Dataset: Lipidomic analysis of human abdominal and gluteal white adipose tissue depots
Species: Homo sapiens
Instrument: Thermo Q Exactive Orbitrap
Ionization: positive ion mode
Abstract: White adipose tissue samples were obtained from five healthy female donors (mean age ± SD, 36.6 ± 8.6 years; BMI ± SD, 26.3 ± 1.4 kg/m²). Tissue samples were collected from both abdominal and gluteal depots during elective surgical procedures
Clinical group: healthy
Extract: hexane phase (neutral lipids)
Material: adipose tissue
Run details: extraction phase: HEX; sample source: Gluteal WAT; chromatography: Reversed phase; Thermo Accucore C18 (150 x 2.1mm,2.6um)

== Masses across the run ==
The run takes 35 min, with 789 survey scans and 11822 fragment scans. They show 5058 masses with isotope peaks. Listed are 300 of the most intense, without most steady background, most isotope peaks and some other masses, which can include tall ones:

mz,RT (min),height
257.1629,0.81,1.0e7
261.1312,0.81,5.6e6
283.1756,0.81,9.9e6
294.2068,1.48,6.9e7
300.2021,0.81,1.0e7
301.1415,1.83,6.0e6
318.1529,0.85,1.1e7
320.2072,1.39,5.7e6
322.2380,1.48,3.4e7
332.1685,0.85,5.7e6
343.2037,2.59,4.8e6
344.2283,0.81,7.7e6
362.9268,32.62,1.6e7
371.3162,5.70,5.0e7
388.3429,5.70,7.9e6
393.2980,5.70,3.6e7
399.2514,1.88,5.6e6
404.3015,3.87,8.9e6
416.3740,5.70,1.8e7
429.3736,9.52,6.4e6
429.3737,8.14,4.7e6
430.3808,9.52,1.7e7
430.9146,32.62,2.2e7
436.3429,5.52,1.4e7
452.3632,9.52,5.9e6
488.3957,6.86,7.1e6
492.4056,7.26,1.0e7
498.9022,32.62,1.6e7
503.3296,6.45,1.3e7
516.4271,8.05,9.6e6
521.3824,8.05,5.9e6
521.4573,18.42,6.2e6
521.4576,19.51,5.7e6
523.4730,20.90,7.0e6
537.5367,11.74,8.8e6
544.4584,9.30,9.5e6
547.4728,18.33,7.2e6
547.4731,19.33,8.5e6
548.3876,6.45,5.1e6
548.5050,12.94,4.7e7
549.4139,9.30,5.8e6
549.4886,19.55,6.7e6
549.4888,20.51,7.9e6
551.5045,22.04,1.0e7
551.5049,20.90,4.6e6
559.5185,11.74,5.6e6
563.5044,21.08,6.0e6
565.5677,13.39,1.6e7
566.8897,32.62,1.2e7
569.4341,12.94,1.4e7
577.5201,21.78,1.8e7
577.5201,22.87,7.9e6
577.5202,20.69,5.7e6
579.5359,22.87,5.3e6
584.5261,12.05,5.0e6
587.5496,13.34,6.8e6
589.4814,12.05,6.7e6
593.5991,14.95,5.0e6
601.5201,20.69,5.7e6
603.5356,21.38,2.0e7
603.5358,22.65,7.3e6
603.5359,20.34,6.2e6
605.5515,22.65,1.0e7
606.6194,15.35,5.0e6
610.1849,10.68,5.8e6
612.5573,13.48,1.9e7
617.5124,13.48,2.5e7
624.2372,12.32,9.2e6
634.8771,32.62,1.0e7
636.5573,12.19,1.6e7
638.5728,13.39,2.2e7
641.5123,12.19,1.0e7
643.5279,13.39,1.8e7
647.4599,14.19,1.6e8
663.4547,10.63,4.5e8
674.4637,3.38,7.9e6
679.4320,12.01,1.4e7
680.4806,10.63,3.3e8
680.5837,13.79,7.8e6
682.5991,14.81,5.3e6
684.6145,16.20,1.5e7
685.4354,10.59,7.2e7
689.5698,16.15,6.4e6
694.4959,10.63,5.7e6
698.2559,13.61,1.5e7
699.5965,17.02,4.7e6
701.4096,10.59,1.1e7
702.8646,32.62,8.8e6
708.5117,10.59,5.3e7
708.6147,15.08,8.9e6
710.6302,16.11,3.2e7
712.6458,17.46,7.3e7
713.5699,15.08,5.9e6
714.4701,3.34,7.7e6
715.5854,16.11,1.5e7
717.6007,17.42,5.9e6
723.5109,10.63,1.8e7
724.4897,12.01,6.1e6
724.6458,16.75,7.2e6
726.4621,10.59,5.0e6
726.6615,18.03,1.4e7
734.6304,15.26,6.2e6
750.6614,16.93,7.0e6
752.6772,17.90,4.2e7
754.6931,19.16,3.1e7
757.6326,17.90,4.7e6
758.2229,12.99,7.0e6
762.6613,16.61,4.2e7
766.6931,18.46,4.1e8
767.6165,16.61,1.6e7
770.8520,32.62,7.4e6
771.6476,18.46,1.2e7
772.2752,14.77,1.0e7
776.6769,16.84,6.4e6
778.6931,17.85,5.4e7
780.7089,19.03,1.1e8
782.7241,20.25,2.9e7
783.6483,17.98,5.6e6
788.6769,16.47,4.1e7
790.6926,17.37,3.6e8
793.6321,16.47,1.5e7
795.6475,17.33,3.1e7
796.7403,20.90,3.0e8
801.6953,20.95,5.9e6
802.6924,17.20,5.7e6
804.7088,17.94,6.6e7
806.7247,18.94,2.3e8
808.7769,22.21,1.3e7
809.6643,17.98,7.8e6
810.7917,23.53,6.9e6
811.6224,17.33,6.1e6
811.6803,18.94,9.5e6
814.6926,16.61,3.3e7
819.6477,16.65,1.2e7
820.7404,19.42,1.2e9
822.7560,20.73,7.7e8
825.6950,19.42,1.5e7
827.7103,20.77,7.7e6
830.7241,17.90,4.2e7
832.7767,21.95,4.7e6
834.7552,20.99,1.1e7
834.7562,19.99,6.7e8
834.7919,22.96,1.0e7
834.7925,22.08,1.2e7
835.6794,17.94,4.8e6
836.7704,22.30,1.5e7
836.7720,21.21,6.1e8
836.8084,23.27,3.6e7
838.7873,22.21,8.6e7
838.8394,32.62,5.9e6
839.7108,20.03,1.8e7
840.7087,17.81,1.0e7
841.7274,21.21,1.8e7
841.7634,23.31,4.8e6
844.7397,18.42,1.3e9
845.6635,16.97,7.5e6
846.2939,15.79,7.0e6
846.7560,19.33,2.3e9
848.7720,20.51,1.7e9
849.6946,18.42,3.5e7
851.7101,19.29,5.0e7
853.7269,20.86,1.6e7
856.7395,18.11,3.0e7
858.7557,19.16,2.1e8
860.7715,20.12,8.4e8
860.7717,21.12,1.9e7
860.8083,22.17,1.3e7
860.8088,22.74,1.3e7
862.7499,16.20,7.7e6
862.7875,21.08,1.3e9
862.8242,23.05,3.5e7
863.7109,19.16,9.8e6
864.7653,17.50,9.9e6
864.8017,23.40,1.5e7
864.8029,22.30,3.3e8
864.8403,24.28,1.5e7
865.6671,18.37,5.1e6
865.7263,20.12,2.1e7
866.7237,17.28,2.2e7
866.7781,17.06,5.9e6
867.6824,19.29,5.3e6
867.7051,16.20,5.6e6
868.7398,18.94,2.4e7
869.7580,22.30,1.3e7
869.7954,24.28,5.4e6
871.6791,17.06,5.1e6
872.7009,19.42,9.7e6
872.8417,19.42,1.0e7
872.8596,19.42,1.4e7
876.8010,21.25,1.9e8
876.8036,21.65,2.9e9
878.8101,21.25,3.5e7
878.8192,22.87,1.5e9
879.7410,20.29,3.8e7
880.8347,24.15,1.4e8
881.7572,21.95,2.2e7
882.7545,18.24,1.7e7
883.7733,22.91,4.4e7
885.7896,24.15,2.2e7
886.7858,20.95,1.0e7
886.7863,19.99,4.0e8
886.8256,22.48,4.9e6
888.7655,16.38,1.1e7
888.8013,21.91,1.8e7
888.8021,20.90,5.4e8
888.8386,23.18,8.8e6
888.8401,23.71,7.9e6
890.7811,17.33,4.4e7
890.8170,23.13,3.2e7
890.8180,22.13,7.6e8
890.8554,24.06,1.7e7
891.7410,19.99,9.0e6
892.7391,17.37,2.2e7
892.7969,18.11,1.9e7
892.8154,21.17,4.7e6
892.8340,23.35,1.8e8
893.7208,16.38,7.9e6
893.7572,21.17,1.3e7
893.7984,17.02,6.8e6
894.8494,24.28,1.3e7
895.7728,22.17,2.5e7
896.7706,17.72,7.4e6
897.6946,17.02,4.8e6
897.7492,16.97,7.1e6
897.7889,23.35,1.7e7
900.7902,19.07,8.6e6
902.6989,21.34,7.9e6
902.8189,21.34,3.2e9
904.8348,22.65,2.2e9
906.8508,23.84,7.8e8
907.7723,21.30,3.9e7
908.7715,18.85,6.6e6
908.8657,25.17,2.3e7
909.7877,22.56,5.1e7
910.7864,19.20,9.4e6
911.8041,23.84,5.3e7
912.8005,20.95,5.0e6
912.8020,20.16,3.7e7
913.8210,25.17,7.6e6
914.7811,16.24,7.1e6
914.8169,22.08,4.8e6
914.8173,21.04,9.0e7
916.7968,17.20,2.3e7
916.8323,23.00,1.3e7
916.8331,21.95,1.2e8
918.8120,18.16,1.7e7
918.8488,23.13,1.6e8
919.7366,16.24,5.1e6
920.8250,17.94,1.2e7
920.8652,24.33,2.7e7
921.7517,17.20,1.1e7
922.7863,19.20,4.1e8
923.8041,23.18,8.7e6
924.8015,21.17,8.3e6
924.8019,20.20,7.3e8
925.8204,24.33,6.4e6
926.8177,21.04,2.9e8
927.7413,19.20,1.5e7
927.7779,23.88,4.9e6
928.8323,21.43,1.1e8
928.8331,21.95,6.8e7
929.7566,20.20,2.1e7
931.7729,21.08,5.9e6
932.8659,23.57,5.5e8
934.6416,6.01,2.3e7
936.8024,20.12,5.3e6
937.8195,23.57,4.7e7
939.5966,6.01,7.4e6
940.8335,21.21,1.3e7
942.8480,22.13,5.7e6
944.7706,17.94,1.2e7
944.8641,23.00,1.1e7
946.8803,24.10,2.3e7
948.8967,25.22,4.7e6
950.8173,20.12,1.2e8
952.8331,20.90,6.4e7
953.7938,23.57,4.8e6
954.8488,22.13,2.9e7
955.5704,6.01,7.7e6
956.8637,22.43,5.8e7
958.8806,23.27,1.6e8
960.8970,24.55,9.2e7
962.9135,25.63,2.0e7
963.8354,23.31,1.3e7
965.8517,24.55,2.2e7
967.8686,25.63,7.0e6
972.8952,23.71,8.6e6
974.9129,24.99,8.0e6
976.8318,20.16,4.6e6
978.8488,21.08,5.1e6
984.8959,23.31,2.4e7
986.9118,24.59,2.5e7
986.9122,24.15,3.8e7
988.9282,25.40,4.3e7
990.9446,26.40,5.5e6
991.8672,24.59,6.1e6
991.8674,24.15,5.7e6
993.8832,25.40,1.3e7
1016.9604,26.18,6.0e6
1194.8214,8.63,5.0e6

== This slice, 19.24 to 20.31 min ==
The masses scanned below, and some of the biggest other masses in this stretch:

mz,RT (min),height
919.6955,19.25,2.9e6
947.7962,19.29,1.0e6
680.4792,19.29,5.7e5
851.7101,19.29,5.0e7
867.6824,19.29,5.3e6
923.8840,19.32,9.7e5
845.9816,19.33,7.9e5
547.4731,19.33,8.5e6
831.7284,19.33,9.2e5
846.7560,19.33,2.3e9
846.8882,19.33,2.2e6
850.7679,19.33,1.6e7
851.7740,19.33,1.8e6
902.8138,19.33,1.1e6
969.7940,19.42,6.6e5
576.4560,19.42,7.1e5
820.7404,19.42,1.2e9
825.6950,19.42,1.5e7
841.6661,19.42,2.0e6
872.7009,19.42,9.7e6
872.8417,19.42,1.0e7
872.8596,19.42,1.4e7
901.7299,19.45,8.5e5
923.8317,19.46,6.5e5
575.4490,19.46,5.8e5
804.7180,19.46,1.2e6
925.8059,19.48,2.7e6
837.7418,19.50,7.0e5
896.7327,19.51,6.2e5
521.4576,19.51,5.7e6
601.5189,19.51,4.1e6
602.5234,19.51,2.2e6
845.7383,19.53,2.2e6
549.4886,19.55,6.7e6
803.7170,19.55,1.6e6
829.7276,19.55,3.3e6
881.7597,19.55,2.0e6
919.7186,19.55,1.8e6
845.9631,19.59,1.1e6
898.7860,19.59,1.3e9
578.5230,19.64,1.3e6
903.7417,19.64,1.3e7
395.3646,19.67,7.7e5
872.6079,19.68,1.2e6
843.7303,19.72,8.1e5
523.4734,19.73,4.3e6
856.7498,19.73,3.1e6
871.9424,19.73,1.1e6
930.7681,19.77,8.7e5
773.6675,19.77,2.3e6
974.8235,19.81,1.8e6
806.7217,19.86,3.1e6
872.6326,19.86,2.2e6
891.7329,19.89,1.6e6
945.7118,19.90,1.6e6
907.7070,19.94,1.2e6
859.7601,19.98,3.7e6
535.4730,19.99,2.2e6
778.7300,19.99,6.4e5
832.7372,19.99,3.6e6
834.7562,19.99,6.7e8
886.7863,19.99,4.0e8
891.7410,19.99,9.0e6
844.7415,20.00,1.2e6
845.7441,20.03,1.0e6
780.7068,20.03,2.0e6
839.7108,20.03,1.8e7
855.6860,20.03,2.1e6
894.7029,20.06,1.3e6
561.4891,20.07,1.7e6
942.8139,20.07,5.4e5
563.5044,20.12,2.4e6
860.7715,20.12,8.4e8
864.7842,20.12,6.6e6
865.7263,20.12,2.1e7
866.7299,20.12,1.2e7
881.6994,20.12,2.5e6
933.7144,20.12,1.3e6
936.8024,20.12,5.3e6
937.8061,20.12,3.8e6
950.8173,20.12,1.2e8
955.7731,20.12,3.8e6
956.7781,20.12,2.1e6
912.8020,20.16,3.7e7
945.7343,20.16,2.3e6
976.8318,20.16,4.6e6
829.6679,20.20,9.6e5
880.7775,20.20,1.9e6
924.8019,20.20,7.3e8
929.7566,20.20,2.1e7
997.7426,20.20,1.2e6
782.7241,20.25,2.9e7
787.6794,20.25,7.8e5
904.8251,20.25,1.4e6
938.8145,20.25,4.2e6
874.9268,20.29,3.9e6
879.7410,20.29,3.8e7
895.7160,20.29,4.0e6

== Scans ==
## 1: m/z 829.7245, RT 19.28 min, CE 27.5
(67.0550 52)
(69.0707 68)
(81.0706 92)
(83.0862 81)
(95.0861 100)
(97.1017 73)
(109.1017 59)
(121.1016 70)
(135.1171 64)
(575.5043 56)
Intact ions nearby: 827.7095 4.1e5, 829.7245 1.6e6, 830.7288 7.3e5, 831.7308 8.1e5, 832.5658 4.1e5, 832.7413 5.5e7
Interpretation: Low-mass fragments fit 109.1017 C8H13+, 97.1017 C7H13+, 95.0861 C7H11+, 83.0862 C6H11+, 81.0706 C6H9+, 69.0707 C5H9+, 67.0550 C5H7+. No confident formula. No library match.

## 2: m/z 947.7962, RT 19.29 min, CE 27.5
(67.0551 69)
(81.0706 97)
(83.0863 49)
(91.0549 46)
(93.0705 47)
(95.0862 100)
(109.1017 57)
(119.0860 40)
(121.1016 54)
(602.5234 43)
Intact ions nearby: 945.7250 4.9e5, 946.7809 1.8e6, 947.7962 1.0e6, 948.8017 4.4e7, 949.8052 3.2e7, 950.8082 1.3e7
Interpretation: Low-mass fragments fit 119.0860 C9H11+, 109.1017 C8H13+, 95.0862 C7H11+, 93.0705 C7H9+, 91.0549 C7H7+, 83.0863 C6H11+, 81.0706 C6H9+, 67.0551 C5H7+. Often a marker: 91.0549 (benzyl or tropylium); isomers are possible. No confident formula. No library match.

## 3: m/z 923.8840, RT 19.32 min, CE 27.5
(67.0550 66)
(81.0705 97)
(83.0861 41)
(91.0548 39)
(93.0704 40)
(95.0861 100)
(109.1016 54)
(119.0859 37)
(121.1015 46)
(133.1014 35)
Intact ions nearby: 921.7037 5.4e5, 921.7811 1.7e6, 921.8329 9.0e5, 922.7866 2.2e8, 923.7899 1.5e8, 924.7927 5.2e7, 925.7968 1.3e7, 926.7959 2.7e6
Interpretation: Low-mass fragments fit 133.1014 C10H13+, 119.0859 C9H11+, 109.1016 C8H13+, 95.0861 C7H11+, 93.0704 C7H9+, 91.0548 C7H7+, 83.0861 C6H11+, 81.0705 C6H9+, 67.0550 C5H7+. Often a marker: 91.0548 (benzyl or tropylium); isomers are possible. No confident formula. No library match. The spectrum may be mixed.

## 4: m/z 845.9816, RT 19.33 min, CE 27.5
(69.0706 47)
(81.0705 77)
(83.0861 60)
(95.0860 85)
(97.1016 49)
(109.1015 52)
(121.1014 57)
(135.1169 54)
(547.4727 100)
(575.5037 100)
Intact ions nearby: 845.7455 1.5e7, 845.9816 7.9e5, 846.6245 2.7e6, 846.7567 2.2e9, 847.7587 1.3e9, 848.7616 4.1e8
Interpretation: Low-mass fragments fit 109.1015 C8H13+, 97.1016 C7H13+, 95.0860 C7H11+, 83.0861 C6H11+, 81.0705 C6H9+, 69.0706 C5H9+. No confident formula. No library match. The spectrum may be mixed.

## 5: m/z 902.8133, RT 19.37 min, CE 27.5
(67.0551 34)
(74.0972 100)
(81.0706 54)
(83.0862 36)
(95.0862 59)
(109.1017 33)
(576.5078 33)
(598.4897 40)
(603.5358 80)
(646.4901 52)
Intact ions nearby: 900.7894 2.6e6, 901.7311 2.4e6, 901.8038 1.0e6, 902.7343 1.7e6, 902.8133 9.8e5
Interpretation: Low-mass fragments fit 109.1017 C8H13+, 95.0862 C7H11+, 83.0862 C6H11+, 81.0706 C6H9+, 74.0972 C4H12N+, 67.0551 C5H7+. No confident formula. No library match. The spectrum may be mixed.

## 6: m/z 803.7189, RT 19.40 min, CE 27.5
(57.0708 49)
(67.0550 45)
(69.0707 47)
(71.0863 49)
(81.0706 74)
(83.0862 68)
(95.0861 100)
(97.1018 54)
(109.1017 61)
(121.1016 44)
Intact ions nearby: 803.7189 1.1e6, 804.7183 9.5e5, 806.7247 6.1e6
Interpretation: Low-mass fragments fit 109.1017 C8H13+, 97.1018 C7H13+, 95.0861 C7H11+, 83.0862 C6H11+, 81.0706 C6H9+, 71.0863 C5H11+, 69.0707 C5H9+, 67.0550 C5H7+. No confident formula. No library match.

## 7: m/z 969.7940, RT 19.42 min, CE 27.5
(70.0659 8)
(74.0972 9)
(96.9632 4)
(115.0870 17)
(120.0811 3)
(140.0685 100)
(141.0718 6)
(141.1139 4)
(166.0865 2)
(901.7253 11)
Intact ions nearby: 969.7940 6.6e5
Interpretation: Low-mass fragments fit 115.0870 C5H11N2O+, 74.0972 C4H12N+, 70.0659 C4H8N+. No confident formula. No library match.

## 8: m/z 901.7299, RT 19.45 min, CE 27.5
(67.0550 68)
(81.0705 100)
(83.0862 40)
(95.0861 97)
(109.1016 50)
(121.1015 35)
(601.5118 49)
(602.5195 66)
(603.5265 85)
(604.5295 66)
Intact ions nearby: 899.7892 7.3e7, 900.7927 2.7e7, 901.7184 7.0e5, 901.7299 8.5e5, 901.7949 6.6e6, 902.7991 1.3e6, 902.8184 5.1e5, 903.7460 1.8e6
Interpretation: Ion formula probably C57H98NaO6+. The spectrum may be mixed.
Annotated peaks:
- 109.1016 C8H13+
- 95.0861 C7H11+
- 83.0862 C6H11+
- 81.0705 C6H9+
- 67.0550 C5H7+

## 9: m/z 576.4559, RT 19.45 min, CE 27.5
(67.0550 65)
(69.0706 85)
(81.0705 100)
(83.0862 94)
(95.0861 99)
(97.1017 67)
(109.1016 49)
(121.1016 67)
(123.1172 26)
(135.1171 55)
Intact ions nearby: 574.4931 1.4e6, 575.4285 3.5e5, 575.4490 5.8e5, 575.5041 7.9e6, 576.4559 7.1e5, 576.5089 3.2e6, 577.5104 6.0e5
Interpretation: Low-mass fragments fit 109.1016 C8H13+, 97.1017 C7H13+, 95.0861 C7H11+, 83.0862 C6H11+, 81.0705 C6H9+, 69.0706 C5H9+, 67.0550 C5H7+. No confident formula. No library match. The spectrum may be mixed.

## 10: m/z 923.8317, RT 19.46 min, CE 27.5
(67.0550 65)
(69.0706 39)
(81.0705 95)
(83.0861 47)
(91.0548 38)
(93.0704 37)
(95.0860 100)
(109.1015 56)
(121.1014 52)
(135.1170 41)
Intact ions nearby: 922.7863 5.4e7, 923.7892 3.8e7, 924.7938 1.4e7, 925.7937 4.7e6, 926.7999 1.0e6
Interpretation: Low-mass fragments fit 109.1015 C8H13+, 95.0860 C7H11+, 93.0704 C7H9+, 91.0548 C7H7+, 83.0861 C6H11+, 81.0705 C6H9+, 69.0706 C5H9+, 67.0550 C5H7+. Often a marker: 91.0548 (benzyl or tropylium); isomers are possible. No confident formula. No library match. The spectrum may be mixed.

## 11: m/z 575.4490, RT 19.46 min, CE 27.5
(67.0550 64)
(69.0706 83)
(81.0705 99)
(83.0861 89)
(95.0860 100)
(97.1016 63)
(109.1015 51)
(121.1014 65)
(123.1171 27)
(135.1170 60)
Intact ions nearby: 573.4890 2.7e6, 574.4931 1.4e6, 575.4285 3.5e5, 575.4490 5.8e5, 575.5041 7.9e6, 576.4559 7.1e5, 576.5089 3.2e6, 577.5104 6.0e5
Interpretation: Low-mass fragments fit 109.1015 C8H13+, 97.1016 C7H13+, 95.0860 C7H11+, 83.0861 C6H11+, 81.0705 C6H9+, 69.0706 C5H9+, 67.0550 C5H7+. No confident formula. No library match. The spectrum may be mixed.

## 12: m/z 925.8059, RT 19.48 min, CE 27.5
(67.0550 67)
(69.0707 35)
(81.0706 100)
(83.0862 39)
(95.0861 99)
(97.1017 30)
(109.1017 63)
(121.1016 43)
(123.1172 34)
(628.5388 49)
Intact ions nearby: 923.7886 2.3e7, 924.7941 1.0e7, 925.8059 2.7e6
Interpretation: Ion formula probably C59H106NO6+.

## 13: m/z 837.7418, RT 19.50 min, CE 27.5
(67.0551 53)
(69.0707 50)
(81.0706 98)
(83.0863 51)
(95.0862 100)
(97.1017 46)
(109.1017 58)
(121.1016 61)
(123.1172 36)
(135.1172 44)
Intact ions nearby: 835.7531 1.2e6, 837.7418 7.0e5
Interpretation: Low-mass fragments fit 109.1017 C8H13+, 97.1017 C7H13+, 95.0862 C7H11+, 83.0863 C6H11+, 81.0706 C6H9+, 69.0707 C5H9+, 67.0551 C5H7+. No confident formula. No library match.

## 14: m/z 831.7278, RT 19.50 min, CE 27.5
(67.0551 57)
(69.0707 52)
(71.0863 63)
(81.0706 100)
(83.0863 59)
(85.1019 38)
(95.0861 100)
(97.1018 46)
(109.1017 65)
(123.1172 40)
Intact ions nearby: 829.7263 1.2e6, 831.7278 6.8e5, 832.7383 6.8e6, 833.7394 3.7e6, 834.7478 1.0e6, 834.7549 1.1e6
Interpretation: Low-mass fragments fit 109.1017 C8H13+, 97.1018 C7H13+, 95.0861 C7H11+, 85.1019 C6H13+, 83.0863 C6H11+, 81.0706 C6H9+, 71.0863 C5H11+, 69.0707 C5H9+, 67.0551 C5H7+. No confident formula. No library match.

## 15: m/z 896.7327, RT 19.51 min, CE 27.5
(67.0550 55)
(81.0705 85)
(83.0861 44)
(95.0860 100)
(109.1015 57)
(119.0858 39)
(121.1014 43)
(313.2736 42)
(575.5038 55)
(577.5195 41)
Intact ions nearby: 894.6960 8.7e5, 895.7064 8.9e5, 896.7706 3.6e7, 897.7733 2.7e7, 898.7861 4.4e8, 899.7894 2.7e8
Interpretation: Low-mass fragments fit 119.0858 C9H11+, 109.1015 C8H13+, 95.0860 C7H11+, 83.0861 C6H11+, 81.0705 C6H9+, 67.0550 C5H7+. No confident formula. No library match. The spectrum may be mixed.

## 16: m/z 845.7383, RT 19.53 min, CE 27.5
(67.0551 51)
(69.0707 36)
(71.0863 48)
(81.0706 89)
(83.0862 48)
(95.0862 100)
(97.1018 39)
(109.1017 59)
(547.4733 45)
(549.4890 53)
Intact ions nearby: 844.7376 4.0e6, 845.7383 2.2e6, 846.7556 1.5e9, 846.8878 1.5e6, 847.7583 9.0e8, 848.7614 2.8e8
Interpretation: Low-mass fragments fit 109.1017 C8H13+, 97.1018 C7H13+, 95.0862 C7H11+, 83.0862 C6H11+, 81.0706 C6H9+, 71.0863 C5H11+, 69.0707 C5H9+, 67.0551 C5H7+. No confident formula. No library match.

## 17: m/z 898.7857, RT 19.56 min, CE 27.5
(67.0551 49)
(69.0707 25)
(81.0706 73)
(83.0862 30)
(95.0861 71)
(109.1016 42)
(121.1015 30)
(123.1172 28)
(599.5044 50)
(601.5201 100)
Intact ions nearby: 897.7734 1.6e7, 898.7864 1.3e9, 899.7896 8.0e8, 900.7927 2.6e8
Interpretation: Level 3: TG 54:5 | C57H100O6 | [M+NH4]+. Sum composition; the individual chains are not resolved.
Annotated peaks:
- 601.5201 C39H69O4+
- 599.5044 C39H67O4+
- 109.1016 C8H13+
- 95.0861 C7H11+
- 83.0862 C6H11+
- 81.0706 C6H9+
- 69.0707 C5H9+
- 67.0551 C5H7+

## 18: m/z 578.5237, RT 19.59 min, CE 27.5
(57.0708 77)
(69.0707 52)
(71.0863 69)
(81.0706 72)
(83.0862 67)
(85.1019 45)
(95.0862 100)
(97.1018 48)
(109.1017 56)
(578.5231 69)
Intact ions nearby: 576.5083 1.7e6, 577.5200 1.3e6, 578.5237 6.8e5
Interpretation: Ion formula probably C37H69O4+.

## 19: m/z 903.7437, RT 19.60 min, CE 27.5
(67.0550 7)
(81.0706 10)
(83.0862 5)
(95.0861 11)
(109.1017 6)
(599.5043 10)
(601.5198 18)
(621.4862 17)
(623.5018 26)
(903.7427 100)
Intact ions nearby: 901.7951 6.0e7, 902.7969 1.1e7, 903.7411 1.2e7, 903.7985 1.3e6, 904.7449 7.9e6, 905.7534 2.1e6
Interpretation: Appears at about the same time as scan 17, and the two masses fit one molecule, C57H100O6, as [M+NH4]+ there and [M+Na]+ here. So this ion is probably C57H100NaO6+.
Annotated peaks:
- 903.7427 precursor
- 623.5018 C39H68NaO4+
- 621.4862 C39H66NaO4+
- 109.1017 C8H13+
- 95.0861 C7H11+
- 83.0862 C6H11+
- 81.0706 C6H9+
- 67.0550 C5H7+

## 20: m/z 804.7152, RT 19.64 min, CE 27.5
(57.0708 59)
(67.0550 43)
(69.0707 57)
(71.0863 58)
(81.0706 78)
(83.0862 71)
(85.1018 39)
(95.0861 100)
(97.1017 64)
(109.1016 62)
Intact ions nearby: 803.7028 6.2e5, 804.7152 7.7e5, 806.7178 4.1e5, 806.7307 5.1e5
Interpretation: Ion formula probably C51H95O6+.

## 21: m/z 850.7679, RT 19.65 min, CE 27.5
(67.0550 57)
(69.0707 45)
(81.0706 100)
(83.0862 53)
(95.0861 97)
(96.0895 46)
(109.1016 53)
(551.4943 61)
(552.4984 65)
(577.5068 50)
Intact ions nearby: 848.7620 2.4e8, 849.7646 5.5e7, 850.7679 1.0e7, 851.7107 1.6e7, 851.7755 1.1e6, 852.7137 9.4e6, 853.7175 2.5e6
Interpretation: Low-mass fragments fit 109.1016 C8H13+, 95.0861 C7H11+, 83.0862 C6H11+, 81.0706 C6H9+, 69.0707 C5H9+, 67.0550 C5H7+. No confident formula. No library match.

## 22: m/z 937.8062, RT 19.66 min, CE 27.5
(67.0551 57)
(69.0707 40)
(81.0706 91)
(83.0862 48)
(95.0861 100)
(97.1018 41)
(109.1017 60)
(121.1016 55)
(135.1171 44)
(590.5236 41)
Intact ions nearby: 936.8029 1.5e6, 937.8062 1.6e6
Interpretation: Ion formula probably C60H106NO6+.

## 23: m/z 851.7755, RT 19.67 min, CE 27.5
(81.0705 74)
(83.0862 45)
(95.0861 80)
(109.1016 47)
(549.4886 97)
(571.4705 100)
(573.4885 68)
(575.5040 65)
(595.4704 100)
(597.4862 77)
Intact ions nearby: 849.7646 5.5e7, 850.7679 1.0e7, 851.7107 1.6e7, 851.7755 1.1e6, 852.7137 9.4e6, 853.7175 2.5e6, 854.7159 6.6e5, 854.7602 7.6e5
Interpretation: Low-mass fragments fit 109.1016 C8H13+, 95.0861 C7H11+, 83.0862 C6H11+, 81.0705 C6H9+. No confident formula. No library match. The spectrum may be mixed.

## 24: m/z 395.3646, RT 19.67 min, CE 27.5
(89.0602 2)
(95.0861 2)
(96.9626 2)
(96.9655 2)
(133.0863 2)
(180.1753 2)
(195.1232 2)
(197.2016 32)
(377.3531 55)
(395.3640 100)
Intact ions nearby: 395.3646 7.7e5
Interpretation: Ion formula probably C24H47N2O2+. Estimated probability 0.78.
Annotated peaks:
- 395.3640 precursor
- 377.3531 C24H45N2O+ (loss of H2O)
- 197.2016 C12H25N2+
Chance of each structure for C24H46N2O2 [M+H]+:
- 1,14-diazacyclohexacosane-2,15-dione, O=C1CCCCCCCCCCCNC(=O)CCCCCCCCCCCN1 (0.35)
- none of these (0.65)

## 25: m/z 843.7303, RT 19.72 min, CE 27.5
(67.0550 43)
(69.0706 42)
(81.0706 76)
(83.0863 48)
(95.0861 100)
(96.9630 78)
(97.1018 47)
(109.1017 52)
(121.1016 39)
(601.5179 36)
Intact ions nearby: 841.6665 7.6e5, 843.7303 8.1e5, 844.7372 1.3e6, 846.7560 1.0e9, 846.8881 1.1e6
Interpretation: Low-mass fragments fit 109.1017 C8H13+, 97.1018 C7H13+, 95.0861 C7H11+, 83.0863 C6H11+, 81.0706 C6H9+, 69.0706 C5H9+, 67.0550 C5H7+. No confident formula. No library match.

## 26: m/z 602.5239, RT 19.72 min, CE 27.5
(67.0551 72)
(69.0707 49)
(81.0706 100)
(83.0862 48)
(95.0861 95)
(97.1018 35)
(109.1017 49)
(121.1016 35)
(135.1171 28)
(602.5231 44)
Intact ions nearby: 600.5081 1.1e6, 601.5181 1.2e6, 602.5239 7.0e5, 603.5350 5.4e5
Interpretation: Low-mass fragments fit 109.1017 C8H13+, 97.1018 C7H13+, 95.0861 C7H11+, 83.0862 C6H11+, 81.0706 C6H9+, 69.0707 C5H9+, 67.0551 C5H7+. No confident formula. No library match.

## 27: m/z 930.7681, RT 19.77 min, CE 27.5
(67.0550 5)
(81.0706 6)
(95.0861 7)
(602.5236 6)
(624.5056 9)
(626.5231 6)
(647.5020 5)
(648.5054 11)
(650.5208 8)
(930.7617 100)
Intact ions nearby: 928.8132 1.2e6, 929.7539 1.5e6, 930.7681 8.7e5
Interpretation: Low-mass fragments fit 95.0861 C7H11+, 81.0706 C6H9+, 67.0550 C5H7+. No confident formula. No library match.

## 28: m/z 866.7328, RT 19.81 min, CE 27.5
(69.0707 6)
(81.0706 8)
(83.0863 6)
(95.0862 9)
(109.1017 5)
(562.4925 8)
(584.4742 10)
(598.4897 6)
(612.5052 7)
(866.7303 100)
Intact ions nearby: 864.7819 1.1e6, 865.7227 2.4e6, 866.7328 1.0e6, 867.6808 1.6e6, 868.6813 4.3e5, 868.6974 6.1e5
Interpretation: Ion formula probably C54H98NaO6+. What was isolated is the M+1 isotope of that ion. Estimated probability 0.85.

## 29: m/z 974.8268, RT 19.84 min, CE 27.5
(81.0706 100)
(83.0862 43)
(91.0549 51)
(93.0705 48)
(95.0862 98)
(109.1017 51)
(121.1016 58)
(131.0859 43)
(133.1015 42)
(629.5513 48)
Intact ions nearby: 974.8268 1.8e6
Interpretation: Low-mass fragments fit 133.1015 C10H13+, 131.0859 C10H11+, 109.1017 C8H13+, 95.0862 C7H11+, 93.0705 C7H9+, 91.0549 C7H7+, 83.0862 C6H11+, 81.0706 C6H9+. Often a marker: 91.0549 (benzyl or tropylium); isomers are possible. No confident formula. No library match.

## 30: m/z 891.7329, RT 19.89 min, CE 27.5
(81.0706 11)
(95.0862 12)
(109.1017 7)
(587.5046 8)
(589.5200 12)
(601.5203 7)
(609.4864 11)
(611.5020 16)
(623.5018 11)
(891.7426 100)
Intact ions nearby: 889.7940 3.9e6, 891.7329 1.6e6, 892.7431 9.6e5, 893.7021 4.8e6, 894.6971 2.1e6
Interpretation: Low-mass fragments fit 109.1017 C8H13+, 95.0862 C7H11+, 81.0706 C6H9+. No confident formula. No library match.

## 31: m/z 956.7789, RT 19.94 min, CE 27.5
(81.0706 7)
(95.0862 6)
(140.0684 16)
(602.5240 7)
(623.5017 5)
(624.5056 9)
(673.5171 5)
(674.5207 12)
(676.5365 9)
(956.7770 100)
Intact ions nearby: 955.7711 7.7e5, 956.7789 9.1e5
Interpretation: Ion formula probably C61H104NaO6+. What was isolated is the M+1 isotope of that ion.

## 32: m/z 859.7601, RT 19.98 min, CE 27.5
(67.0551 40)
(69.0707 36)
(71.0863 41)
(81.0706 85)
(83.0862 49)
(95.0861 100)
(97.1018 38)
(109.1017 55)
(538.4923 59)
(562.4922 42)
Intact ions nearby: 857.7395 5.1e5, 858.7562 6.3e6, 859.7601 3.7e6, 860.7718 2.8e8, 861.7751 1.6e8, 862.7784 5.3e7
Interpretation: Ion formula probably C54H100NO6+.

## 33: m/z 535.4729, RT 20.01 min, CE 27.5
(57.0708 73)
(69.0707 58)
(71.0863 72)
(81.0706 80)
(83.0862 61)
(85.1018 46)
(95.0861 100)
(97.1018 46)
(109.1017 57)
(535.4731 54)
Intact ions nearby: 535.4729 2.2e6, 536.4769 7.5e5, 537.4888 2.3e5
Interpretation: Ion C34H63O4+, likely [M+H-H2O]+ of C34H64O5; structure open. Estimated probability 0.81. Class: Glycerolipids.
Annotated peaks:
- 535.4731 precursor
- 109.1017 C8H13+
- 97.1018 C7H13+
- 95.0861 C7H11+
- 85.1018 C6H13+
- 83.0862 C6H11+
- 81.0706 C6H9+
- 71.0863 C5H11+
- 69.0707 C5H9+
- 57.0708 C4H9+

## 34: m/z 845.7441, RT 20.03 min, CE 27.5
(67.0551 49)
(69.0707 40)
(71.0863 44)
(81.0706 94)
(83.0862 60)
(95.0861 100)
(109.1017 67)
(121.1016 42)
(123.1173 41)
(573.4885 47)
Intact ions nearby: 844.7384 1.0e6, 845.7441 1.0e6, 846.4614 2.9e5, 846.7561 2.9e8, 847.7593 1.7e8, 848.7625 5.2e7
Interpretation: Ion formula probably C53H98NO6+.

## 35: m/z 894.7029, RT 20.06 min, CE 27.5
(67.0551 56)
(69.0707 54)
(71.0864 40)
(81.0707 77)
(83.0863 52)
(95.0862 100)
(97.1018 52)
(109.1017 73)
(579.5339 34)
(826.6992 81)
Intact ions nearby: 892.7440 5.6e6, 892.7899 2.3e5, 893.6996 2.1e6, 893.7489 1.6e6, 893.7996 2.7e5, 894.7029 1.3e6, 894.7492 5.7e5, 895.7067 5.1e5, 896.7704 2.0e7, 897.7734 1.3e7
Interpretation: Low-mass fragments fit 109.1017 C8H13+, 97.1018 C7H13+, 95.0862 C7H11+, 83.0863 C6H11+, 81.0707 C6H9+, 71.0864 C5H11+, 69.0707 C5H9+, 67.0551 C5H7+. No confident formula. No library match.

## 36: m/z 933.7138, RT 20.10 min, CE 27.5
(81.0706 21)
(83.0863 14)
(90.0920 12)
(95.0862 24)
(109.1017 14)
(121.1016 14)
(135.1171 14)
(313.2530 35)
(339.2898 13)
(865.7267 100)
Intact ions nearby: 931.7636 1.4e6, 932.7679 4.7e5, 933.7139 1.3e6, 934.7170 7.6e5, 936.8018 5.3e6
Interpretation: Low-mass fragments fit 109.1017 C8H13+, 95.0862 C7H11+, 90.0920 C4H12NO+, 83.0863 C6H11+, 81.0706 C6H9+. No confident formula. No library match.

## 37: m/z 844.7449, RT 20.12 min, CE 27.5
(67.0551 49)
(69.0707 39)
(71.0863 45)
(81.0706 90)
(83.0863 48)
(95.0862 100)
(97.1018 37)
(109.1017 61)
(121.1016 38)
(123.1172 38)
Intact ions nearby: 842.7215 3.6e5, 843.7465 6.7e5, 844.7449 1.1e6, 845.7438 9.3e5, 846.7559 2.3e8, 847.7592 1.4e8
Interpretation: Ion formula probably C54H99O6+.

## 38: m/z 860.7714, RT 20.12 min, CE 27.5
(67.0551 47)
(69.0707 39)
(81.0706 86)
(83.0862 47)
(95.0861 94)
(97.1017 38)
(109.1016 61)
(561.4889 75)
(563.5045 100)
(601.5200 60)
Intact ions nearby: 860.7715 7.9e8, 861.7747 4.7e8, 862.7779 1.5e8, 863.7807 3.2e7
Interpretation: Lipid: TG 51:3 (C54H98O6, [M+NH4]+).
Annotated peaks:
- 601.5200 C39H69O4+
- 563.5045 C36H67O4+
- 561.4889 C36H65O4+
- 109.1016 C8H13+
- 97.1017 C7H13+
- 95.0861 C7H11+
- 83.0862 C6H11+
- 81.0706 C6H9+
- 69.0707 C5H9+
- 67.0551 C5H7+

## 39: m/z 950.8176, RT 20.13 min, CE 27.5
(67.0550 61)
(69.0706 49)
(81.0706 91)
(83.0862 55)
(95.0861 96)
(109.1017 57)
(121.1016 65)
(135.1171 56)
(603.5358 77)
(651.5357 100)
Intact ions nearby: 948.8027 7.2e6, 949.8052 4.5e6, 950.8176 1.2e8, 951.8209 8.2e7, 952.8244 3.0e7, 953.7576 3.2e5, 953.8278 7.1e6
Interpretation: Lipid: TG 58:7 (C61H104O6, [M+NH4]+).
Annotated peaks:
- 651.5357 C43H71O4+
- 603.5358 C39H71O4+
- 109.1017 C8H13+
- 95.0861 C7H11+
- 83.0862 C6H11+
- 81.0706 C6H9+
- 69.0706 C5H9+
- 67.0550 C5H7+

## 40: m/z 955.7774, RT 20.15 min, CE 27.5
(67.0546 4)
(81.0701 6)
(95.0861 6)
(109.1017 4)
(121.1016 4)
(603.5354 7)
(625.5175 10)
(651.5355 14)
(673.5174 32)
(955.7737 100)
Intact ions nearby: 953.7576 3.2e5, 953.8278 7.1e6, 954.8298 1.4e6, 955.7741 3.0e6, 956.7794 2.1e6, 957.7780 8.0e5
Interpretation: Elutes with scan 39, and the two masses fit one molecule, C61H104O6, as [M+NH4]+ there and [M+Na]+ here. That would make the ion C61H104NaO6+.
Annotated peaks:
- 955.7737 precursor
- 625.5175 C39H70NaO4+
- 109.1017 C8H13+
- 95.0861 C7H11+
- 81.0701 C6H9+
- 67.0546 C5H7+

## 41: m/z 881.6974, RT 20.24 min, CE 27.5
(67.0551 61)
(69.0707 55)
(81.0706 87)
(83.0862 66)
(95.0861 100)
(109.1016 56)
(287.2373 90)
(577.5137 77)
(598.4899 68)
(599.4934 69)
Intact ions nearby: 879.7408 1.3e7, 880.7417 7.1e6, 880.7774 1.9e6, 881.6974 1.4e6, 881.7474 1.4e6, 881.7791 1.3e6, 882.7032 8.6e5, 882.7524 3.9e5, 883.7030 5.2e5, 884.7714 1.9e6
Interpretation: Elutes with scan 38, and together they fit one molecule, C54H98O6, as [M+NH4]+ there and [M+K]+ here. Going by this scan only: Low-mass fragments fit 109.1016 C8H13+, 95.0861 C7H11+, 83.0862 C6H11+, 81.0706 C6H9+, 69.0707 C5H9+, 67.0551 C5H7+. No confident formula. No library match. The spectrum may be mixed.

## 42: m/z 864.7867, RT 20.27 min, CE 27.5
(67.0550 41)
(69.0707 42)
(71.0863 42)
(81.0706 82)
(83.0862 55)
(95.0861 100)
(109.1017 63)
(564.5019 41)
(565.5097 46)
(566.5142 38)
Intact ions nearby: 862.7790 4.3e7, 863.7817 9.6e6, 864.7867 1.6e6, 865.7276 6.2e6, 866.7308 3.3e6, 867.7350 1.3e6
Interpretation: Low-mass fragments fit 109.1017 C8H13+, 95.0861 C7H11+, 83.0862 C6H11+, 81.0706 C6H9+, 71.0863 C5H11+, 69.0707 C5H9+, 67.0550 C5H7+. No confident formula. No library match.

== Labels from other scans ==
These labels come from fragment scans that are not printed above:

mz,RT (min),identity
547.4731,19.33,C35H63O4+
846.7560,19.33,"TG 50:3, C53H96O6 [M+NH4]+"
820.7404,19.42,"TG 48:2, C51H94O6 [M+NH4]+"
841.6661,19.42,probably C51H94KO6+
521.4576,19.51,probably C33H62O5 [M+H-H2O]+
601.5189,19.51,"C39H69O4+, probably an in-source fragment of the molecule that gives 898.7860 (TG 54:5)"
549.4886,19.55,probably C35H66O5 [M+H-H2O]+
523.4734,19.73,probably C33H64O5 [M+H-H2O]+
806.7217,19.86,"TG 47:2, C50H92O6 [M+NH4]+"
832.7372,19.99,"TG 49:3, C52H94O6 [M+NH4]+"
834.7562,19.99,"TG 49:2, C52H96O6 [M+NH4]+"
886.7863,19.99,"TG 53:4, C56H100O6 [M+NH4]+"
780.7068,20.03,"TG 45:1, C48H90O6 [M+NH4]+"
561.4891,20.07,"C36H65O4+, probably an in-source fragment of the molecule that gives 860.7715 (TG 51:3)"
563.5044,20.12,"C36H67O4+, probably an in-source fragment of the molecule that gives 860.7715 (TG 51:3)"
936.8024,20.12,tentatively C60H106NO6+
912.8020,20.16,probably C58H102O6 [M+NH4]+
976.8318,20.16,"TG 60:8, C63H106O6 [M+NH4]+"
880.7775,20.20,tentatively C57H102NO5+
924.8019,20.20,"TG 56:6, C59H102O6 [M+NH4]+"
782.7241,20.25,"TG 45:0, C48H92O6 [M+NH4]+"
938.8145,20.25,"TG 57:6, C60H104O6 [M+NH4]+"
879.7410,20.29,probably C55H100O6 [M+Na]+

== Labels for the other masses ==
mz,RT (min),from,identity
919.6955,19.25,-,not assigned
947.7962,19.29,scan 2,not assigned
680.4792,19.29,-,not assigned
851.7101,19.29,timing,probably [M+Na]+ of the molecule that gives 846.7560 (TG 50:3)
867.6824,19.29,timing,probably [M+K]+ of the molecule that gives 846.7560 (TG 50:3)
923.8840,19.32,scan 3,not assigned
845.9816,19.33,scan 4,not assigned
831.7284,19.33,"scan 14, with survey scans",probably an isotope peak of 829.7276
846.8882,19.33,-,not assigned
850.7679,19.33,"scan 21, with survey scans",probably an isotope peak of 846.7560
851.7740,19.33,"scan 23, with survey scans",probably an isotope peak of 846.7560
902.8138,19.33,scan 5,not assigned
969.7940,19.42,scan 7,not assigned
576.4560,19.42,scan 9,not assigned
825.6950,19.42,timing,probably [M+Na]+ of the molecule that gives 820.7404 (TG 48:2)
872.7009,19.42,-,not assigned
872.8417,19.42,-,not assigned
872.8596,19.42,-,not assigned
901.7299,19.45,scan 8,tentatively C57H98NaO6+ (the spectrum may be mixed)
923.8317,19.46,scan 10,not assigned
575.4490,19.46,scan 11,not assigned
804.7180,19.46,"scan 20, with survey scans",probably an isotope peak of 803.7170
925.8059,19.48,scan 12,perhaps an isotope peak of C59H106NO6+
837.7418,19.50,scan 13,not assigned
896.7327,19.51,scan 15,not assigned
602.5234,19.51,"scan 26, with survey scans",probably an isotope peak of 601.5189
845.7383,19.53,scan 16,not assigned
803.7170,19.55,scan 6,not assigned
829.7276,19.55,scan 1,not assigned
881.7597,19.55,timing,probably [M+H]+ of the molecule that gives 898.7860 (TG 54:5)
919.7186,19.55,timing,probably [M+K]+ of the molecule that gives 898.7860 (TG 54:5)
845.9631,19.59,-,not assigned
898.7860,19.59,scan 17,"TG 54:5, C57H100O6 [M+NH4]+"
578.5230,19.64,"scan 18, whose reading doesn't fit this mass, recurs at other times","not assigned (perhaps background, or a peak's tail)"
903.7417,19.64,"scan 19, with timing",probably [M+Na]+ of the molecule that gives 898.7860 (TG 54:5)
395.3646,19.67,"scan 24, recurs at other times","tentatively C24H47N2O2+ (perhaps background, or a peak's tail)"
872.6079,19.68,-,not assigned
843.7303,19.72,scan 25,not assigned
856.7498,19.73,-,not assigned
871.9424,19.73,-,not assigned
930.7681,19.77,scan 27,not assigned
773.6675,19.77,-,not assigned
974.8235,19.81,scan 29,not assigned
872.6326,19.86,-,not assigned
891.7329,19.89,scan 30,not assigned
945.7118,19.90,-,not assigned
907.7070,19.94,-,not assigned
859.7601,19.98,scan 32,perhaps an isotope peak of C54H100NO6+
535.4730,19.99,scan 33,probably C34H64O5 [M+H-H2O]+
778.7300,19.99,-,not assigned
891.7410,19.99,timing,probably [M+Na]+ of the molecule that gives 886.7863 (TG 53:4)
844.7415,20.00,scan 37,perhaps an isotope peak of C54H99O6+
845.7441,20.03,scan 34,perhaps an isotope peak of C53H98NO6+
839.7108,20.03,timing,probably [M+Na]+ of the molecule that gives 834.7562 (TG 49:2)
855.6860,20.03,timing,probably [M+K]+ of the molecule that gives 834.7562 (TG 49:2)
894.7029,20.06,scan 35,not assigned
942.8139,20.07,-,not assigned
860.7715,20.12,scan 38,"TG 51:3, C54H98O6 [M+NH4]+"
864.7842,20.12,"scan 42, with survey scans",probably an isotope peak of 860.7715
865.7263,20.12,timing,probably [M+Na]+ of the molecule that gives 860.7715 (TG 51:3)
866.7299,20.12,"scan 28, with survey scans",probably an isotope peak of 865.7263
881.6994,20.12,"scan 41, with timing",probably [M+K]+ of the molecule that gives 860.7715 (TG 51:3)
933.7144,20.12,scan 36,not assigned
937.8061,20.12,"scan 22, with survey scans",probably an isotope peak of 936.8024
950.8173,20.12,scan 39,"TG 58:7, C61H104O6 [M+NH4]+"
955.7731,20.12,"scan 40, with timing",probably [M+Na]+ of the molecule that gives 950.8173 (TG 58:7)
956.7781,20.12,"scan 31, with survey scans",probably an isotope peak of 955.7731
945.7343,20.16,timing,probably [M+K]+ of the molecule that gives 924.8019 (TG 56:6)
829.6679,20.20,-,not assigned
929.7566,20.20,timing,probably [M+Na]+ of the molecule that gives 924.8019 (TG 56:6)
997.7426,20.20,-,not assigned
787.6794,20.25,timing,probably [M+Na]+ of the molecule that gives 782.7241 (TG 45:0)
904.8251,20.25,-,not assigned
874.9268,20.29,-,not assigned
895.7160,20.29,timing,probably [M+K]+ of the molecule that gives 879.7410 (C55H100O6)

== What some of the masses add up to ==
- At 19.33 min, 3 masses probably come from one molecule, TG 50:3 (C53H96O6): 846.7560 [M+NH4]+, 851.7101 [M+Na]+ and 867.6824 [M+K]+.
- At 19.42 min, 2 masses probably come from one molecule, TG 48:2 (C51H94O6): 820.7404 [M+NH4]+ and 825.6950 [M+Na]+.
- At 19.59 min, 5 masses probably come from one molecule, TG 54:5 (C57H100O6): 898.7860 [M+NH4]+, 881.7597 [M+H]+, 903.7417 [M+Na]+, 919.7186 [M+K]+ and 601.5189 fragment.
- At 19.99 min, 3 masses probably come from one molecule, TG 49:2 (C52H96O6): 834.7562 [M+NH4]+, 839.7108 [M+Na]+ and 855.6860 [M+K]+.
- At 19.99 min, 2 masses probably come from one molecule, TG 53:4 (C56H100O6): 886.7863 [M+NH4]+ and 891.7410 [M+Na]+.
- At 20.12 min, 5 masses probably come from one molecule, TG 51:3 (C54H98O6): 860.7715 [M+NH4]+, 865.7263 [M+Na]+, 881.6994 [M+K]+, 561.4891 fragment and 563.5044 fragment.
- At 20.12 min, 2 masses probably come from one molecule, TG 58:7 (C61H104O6): 950.8173 [M+NH4]+ and 955.7731 [M+Na]+.
- At 20.20 min, 3 masses probably come from one molecule, TG 56:6 (C59H102O6): 924.8019 [M+NH4]+, 929.7566 [M+Na]+ and 945.7343 [M+K]+.
- At 20.25 min, 2 masses probably come from one molecule, TG 45:0 (C48H92O6): 782.7241 [M+NH4]+ and 787.6794 [M+Na]+.
- At 20.29 min, 2 masses probably come from one molecule, C55H100O6: 879.7410 [M+Na]+ and 895.7160 [M+K]+.